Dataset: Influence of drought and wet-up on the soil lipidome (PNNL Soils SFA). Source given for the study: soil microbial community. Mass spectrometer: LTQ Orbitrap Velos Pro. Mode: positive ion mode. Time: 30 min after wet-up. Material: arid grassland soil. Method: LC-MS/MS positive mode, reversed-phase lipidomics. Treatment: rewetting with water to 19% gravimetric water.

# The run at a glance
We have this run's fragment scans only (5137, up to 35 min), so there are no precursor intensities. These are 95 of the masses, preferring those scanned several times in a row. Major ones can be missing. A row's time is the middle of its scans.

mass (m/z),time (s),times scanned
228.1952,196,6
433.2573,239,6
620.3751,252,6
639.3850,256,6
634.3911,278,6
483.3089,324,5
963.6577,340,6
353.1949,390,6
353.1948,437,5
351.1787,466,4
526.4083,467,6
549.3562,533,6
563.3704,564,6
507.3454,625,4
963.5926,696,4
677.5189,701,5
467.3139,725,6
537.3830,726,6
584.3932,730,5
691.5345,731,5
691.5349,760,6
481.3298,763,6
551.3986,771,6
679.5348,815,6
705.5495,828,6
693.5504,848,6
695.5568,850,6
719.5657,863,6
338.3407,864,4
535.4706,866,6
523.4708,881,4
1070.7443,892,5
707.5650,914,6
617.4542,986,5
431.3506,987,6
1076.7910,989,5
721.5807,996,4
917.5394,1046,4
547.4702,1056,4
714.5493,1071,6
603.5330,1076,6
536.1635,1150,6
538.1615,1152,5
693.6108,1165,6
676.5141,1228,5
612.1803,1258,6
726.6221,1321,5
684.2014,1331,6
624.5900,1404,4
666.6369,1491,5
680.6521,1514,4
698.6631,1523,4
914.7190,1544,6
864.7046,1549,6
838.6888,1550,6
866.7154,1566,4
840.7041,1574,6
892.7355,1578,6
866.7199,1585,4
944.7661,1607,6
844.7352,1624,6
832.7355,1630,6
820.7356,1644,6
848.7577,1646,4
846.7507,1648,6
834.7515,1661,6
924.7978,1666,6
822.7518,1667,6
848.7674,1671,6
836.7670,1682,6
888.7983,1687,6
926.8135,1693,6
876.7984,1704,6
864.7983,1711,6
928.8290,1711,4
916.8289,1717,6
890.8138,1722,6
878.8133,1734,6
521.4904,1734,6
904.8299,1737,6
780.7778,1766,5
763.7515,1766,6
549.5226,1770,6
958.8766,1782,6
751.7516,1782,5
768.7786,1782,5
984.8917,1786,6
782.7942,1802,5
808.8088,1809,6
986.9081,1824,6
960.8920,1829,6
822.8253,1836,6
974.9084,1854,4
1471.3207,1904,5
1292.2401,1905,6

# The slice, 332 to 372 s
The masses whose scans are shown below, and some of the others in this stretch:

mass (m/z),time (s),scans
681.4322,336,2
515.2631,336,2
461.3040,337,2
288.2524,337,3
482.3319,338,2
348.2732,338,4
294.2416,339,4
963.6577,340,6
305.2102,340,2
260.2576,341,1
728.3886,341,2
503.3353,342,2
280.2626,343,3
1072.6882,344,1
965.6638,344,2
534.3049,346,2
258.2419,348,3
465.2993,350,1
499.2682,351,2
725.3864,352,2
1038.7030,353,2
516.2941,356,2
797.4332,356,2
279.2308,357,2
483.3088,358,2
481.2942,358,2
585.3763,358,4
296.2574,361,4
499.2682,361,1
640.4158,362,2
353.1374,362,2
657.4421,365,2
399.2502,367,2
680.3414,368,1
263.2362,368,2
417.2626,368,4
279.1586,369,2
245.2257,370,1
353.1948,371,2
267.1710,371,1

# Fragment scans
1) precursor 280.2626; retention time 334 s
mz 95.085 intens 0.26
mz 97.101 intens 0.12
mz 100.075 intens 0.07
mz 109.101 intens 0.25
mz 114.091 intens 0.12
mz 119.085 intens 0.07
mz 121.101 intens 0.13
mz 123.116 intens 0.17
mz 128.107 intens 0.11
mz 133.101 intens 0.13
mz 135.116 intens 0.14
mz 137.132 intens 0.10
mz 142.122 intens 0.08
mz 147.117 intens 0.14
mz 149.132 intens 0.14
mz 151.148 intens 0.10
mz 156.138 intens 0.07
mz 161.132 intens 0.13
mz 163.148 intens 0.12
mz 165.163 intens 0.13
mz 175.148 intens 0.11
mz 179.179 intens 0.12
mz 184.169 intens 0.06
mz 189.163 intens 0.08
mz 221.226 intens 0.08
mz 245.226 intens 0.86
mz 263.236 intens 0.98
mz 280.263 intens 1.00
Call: A weak lead: FA 18:2 amide, C18H33NO, [M+H]+. Confidence 0.65.
Peak formulas, by exact mass:
95.085: C7H11+
97.101: C7H13+
100.075: C5H10NO+
109.101: C8H13+
114.091: C6H12NO+
119.085: C9H11+
121.101: C9H13+
123.116: C9H15+
128.107: C7H14NO+
133.101: C10H13+
135.116: C10H15+
137.132: C10H17+
142.122: C8H16NO+
147.117: C11H15+
149.132: C11H17+
151.148: C11H19+
156.138: C9H18NO+
163.148: C12H19+
165.163: C12H21+
179.179: C13H23+
184.169: C11H22NO+
221.226: C16H29+
245.226: C18H29+
263.236: C18H31O+
280.263: C18H34NO+ (precursor)

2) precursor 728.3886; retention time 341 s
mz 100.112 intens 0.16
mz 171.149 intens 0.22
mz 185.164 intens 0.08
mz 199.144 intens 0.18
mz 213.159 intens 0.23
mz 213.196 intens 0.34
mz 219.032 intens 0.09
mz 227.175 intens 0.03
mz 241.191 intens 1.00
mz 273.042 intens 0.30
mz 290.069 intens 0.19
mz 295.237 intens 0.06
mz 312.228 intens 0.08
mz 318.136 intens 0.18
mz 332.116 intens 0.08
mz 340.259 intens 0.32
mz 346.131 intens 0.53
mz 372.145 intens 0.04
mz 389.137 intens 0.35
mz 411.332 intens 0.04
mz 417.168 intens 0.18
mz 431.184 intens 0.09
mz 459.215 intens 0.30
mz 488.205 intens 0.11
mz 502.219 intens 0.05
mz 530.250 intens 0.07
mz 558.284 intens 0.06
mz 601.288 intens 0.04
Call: By mass alone: 171.149 C9H19N2O+, 100.112 C6H14N+. No confident formula. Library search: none.

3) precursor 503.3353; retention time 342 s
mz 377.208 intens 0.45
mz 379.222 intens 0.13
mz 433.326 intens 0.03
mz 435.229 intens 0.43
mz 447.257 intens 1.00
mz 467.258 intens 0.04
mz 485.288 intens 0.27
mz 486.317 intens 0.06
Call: Composition C30H47O6+; not identified further. A better scan would help confirm this. Much of the strong signal is not assigned to this ion.

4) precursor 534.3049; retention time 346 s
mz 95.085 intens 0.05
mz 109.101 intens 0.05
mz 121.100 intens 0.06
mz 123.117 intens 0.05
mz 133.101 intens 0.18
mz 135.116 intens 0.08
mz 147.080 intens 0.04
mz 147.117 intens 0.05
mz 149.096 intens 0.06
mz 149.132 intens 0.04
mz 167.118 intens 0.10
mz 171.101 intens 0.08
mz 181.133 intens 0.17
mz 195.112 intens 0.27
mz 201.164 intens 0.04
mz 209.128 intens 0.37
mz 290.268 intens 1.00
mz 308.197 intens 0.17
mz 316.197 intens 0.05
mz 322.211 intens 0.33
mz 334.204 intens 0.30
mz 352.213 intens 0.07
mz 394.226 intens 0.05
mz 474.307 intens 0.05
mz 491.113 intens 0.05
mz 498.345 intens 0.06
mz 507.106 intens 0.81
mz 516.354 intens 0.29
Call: By mass alone: 167.118 C9H15N2O+, 149.096 C10H13O+, 147.117 C11H15+, 135.116 C10H15+, 133.101 C10H13+, 121.100 C9H13+, 95.085 C7H11+. No confident formula. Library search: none.

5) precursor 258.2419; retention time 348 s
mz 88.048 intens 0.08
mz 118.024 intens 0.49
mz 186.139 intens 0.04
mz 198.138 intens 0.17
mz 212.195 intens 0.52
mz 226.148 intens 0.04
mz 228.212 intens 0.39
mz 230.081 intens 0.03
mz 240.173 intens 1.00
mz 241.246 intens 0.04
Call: Composition C15H32NO2+; not identified further. Much of the strong signal is not assigned to this ion.

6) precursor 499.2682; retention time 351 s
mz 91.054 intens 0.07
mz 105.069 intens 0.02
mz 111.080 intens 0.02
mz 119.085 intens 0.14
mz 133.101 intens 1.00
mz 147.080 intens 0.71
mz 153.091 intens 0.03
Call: Best ion formula, uncertain: C29H39O7+. Confidence 0.63.
Peak formulas, by exact mass:
91.054: C7H7+
119.085: C9H11+
133.101: C10H13+
147.080: C10H11O+

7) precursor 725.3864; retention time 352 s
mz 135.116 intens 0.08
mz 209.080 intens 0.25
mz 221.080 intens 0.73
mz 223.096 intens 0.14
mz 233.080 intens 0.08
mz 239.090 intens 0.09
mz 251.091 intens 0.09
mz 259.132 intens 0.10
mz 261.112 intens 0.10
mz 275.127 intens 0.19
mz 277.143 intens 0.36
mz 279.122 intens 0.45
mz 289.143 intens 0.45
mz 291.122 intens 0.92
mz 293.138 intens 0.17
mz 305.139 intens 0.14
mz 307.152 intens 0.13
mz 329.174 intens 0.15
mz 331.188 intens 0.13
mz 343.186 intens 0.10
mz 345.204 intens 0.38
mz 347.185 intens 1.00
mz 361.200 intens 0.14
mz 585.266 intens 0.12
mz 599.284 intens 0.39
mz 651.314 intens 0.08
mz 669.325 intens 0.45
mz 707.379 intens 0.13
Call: Losses from the precursor: C4H8 to 669.325. Formula candidates: C41H57O11+, score 0.81. Top candidate: [M+H]+ of C41H56O11. Under C41H57O11+: assigned product ions: 707.379 C41H55O10+, 669.325 C37H49O11+, 651.314 C37H47O10+, 599.284 C33H43O10+, 585.266 C32H41O10+, 361.200 C21H29O5+, 347.185 C20H27O5+, 345.204 C21H29O4+, 331.188 C20H27O4+, 329.174 C20H25O4+, 307.152 C17H23O5+, 305.139 C17H21O5+, 293.138 C16H21O5+, 291.122 C16H19O5+, 289.143 C17H21O4+, 279.122 C15H19O5+, 277.143 C16H21O4+, 275.127 C16H19O4+, 261.112 C15H17O4+, 259.132 C16H19O3+, 251.091 C13H15O5+, 239.090 C12H15O5+, 233.080 C13H13O4+, 223.096 C12H15O4+, 221.080 C12H13O4+, 209.080 C11H13O4+, 135.116 C10H15+. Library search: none.

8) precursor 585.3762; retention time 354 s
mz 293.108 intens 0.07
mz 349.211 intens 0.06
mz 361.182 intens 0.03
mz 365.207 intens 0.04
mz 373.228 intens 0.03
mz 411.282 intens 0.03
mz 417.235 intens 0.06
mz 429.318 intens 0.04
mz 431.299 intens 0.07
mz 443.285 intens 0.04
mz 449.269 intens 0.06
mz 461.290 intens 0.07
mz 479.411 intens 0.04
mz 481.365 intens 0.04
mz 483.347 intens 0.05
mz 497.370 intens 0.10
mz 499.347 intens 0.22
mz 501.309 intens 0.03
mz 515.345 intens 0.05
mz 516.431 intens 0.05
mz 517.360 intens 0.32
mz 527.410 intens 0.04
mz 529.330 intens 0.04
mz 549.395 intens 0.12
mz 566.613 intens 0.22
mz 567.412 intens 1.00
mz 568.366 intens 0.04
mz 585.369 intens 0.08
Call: Composition C35H53O7+; not identified further. A better scan would help confirm this. Much of the strong signal is not assigned to this ion.

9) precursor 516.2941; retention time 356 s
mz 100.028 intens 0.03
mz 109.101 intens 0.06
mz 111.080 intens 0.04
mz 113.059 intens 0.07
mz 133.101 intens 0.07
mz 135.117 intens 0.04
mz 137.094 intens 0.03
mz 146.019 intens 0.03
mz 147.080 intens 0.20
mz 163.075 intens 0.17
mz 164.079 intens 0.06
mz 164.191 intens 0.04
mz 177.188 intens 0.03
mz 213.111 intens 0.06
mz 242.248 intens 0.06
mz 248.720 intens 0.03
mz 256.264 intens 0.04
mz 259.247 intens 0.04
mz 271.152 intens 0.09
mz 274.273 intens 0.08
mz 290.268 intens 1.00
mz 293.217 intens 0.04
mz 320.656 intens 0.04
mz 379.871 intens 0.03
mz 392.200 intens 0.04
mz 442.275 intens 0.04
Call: By mass alone: 133.101 C10H13+, 109.101 C8H13+. No confident formula. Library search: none.

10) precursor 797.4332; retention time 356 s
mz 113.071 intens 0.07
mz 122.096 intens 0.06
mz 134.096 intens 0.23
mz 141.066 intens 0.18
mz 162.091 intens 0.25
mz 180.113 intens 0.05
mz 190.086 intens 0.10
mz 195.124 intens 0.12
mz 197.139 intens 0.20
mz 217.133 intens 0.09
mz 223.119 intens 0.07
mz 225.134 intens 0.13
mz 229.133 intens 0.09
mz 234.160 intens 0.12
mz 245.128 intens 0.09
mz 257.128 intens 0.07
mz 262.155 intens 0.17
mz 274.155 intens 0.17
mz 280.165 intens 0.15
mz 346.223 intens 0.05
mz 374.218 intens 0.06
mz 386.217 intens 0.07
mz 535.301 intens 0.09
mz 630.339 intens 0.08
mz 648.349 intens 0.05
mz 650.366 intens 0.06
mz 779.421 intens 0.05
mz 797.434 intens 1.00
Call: Losses from the precursor: H2O to 779.421. By mass alone: 141.066 C6H9N2O2+, 134.096 C9H12N+, 122.096 C8H12N+, 113.071 C5H9N2O+. No confident formula. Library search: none.

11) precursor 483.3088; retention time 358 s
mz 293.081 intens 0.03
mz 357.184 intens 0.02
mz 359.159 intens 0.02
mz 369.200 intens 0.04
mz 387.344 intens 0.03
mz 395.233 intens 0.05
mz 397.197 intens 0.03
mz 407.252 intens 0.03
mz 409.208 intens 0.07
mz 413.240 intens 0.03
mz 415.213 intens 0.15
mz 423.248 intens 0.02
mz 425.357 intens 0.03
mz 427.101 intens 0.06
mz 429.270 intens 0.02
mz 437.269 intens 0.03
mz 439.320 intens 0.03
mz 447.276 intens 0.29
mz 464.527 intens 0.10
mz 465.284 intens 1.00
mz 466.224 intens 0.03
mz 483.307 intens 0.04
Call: Composition C30H43O5+; not identified further. A better scan would help confirm this. Much of the strong signal is not assigned to this ion.

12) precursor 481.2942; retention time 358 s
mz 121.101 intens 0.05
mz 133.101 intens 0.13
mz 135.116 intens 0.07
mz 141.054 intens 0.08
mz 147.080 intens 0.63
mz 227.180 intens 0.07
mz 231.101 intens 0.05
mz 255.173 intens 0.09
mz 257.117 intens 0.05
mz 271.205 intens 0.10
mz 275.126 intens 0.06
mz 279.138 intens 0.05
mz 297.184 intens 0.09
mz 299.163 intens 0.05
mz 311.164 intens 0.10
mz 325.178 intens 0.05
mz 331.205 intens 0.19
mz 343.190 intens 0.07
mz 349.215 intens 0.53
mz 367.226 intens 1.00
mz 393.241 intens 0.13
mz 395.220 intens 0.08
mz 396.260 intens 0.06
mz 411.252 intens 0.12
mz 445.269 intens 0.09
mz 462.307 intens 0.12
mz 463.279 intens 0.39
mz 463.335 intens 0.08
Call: By mass alone: 141.054 C7H9O3+, 135.116 C10H15+, 133.101 C10H13+, 121.101 C9H13+. Formula candidates: C30H41O5+, score 0.34. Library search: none.

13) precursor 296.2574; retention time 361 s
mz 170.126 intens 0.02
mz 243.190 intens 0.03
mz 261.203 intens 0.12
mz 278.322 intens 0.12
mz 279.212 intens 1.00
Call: Composition C18H34NO2+; not identified further. A better scan would help confirm this. Much of the strong signal is not assigned to this ion.

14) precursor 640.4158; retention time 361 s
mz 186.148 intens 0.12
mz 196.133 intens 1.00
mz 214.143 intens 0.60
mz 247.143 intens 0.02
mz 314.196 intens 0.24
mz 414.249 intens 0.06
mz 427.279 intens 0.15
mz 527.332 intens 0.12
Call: C33H57N3O9, seen as [M+H]+. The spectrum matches Enniatin B, CC(C)C1OC(=O)C(C(C)C)N(C)C(=O)C(C(C)C)OC(=O)C(C(C)C)N(C)C(=O)C(C(C)C)OC(=O)C(C(C)C)N(C)C1=O (MSI level 2). A positional isomer or stereoisomer could give the same spectrum.
Peak formulas, by exact mass:
186.148: C10H20NO2+
196.133: C11H18NO2+
214.143: C11H20NO3+
314.196: C16H28NO5+
414.249: C21H36NO7+
427.279: C22H39N2O6+
527.332: C27H47N2O8+

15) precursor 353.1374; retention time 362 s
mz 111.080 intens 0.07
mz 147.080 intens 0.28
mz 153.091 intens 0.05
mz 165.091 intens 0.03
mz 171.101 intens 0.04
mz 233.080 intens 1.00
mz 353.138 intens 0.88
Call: Ion C21H21O5+, likely [M+H]+ of C21H20O5; structure open. Confidence 0.92.
Peak formulas, by exact mass:
111.080: C7H11O+
147.080: C10H11O+
153.091: C9H13O2+
233.080: C13H13O4+
353.138: C21H21O5+ (precursor)

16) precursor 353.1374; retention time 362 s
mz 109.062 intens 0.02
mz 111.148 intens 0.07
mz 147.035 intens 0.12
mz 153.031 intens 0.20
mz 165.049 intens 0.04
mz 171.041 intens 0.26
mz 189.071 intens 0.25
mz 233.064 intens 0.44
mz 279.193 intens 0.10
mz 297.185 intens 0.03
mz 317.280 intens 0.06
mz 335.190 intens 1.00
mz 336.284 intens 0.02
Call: Composition C21H21O5+; not identified further. A better scan would help confirm this. Much of the strong signal is not assigned to this ion.

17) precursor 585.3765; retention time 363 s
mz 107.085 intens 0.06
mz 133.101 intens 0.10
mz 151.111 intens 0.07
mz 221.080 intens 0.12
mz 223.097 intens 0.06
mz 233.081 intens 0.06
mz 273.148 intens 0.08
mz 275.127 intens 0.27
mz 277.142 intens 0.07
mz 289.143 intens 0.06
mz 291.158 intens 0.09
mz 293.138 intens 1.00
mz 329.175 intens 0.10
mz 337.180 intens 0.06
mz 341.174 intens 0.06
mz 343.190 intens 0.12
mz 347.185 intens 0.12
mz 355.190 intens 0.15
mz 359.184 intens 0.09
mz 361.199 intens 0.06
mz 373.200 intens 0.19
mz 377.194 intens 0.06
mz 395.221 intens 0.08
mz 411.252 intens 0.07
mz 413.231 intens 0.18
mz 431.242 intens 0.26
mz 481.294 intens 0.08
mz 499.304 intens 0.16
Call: Composition C35H53O7+; not identified further. Confidence 0.97.
Peak formulas, by exact mass:
107.085: C8H11+
133.101: C10H13+
151.111: C10H15O+
221.080: C12H13O4+
223.097: C12H15O4+
233.081: C13H13O4+
273.148: C17H21O3+
275.127: C16H19O4+
277.142: C16H21O4+
289.143: C17H21O4+
291.158: C17H23O4+
293.138: C16H21O5+
329.175: C20H25O4+
337.180: C22H25O3+
341.174: C21H25O4+
343.190: C21H27O4+
347.185: C20H27O5+
355.190: C22H27O4+
359.184: C21H27O5+
361.199: C21H29O5+
373.200: C22H29O5+
377.194: C21H29O6+
395.221: C25H31O4+
411.252: C26H35O4+
413.231: C25H33O5+
431.242: C25H35O6+
481.294: C30H41O5+
499.304: C30H43O6+

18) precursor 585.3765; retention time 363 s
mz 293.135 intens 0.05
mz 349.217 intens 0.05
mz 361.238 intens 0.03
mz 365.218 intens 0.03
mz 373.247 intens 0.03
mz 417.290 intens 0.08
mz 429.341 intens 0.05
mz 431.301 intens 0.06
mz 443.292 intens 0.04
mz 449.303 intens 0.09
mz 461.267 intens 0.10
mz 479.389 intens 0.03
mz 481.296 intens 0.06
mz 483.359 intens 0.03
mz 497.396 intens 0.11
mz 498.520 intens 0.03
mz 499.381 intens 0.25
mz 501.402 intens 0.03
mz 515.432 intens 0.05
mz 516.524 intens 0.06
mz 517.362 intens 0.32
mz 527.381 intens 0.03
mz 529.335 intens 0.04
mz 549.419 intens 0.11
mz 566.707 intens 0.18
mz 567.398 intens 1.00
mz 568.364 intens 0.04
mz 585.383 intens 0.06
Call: Composition C35H53O7+; not identified further. A better scan would help confirm this. Much of the strong signal is not assigned to this ion.

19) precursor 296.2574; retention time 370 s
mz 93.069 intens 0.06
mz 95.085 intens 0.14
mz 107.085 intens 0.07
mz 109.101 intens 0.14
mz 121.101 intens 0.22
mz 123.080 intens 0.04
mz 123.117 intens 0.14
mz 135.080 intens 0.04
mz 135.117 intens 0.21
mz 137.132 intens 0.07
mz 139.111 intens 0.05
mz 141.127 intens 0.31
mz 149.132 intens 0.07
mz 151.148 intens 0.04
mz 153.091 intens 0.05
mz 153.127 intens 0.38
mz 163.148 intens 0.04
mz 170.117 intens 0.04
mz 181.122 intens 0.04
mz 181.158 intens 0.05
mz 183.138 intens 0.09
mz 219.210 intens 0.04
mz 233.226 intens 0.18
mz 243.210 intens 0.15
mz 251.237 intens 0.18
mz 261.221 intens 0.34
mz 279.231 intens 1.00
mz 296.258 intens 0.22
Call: Composition C18H34NO2+; not identified further. Confidence 0.99.
Peak formulas, by exact mass:
93.069: C7H9+
95.085: C7H11+
107.085: C8H11+
109.101: C8H13+
121.101: C9H13+
123.080: C8H11O+
123.117: C9H15+
135.080: C9H11O+
135.117: C10H15+
137.132: C10H17+
139.111: C9H15O+
141.127: C9H17O+
149.132: C11H17+
151.148: C11H19+
153.091: C9H13O2+
153.127: C10H17O+
170.117: C9H16NO2+
181.122: C11H17O2+
181.158: C12H21O+
183.138: C11H19O2+
233.226: C17H29+
243.210: C18H27+
251.237: C17H31O+
261.221: C18H29O+
279.231: C18H31O2+
296.258: C18H34NO2+ (precursor)

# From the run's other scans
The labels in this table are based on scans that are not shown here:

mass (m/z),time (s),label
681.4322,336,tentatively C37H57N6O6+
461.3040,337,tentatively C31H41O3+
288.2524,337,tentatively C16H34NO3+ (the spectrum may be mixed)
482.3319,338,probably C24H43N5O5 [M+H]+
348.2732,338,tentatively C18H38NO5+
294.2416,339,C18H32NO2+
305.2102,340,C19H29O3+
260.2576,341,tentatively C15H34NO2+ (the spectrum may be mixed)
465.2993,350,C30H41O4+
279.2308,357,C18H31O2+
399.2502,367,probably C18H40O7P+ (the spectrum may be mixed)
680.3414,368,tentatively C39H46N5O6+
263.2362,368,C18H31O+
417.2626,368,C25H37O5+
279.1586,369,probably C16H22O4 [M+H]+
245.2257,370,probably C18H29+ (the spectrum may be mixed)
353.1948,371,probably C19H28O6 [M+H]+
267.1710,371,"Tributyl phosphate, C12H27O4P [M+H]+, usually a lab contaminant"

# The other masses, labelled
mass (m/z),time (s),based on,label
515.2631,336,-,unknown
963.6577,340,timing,probably [2M+H]+ of the molecule that gives 482.3319 (C24H43N5O5)
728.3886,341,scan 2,unknown
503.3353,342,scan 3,probably C30H47O6+ (the spectrum may be mixed)
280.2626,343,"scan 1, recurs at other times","tentatively FA 18:2 amide, C18H33NO [M+H]+ (perhaps background, or a peak's tail)"
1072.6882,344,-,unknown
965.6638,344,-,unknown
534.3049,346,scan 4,unknown
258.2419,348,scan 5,probably C15H32NO2+ (the spectrum may be mixed)
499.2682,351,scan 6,tentatively C29H39O7+
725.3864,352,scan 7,unknown
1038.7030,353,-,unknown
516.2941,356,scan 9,unknown
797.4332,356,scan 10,unknown
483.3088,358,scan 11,probably C30H43O5+ (the spectrum may be mixed)
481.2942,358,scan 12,unknown
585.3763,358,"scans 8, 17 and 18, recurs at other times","probably C35H53O7+ (the spectrum may be mixed) (perhaps background, or a peak's tail)"
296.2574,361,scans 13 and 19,probably C18H34NO2+ (the spectrum may be mixed)
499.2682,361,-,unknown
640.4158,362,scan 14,"putatively Enniatin B, C33H57N3O9 [M+H]+"
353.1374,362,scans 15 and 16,probably C21H20O5 [M+H]+
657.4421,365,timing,probably [M+NH4]+ of the molecule that gives 640.4158 (putatively Enniatin B)

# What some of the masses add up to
- At 338 s, 2 masses probably come from one molecule, C24H43N5O5: 482.3319 [M+H]+ and 963.6577 [2M+H]+.
- At 362 s, 2 masses probably come from one molecule, putatively Enniatin B (C33H57N3O9): 640.4158 [M+H]+ and 657.4421 [M+NH4]+.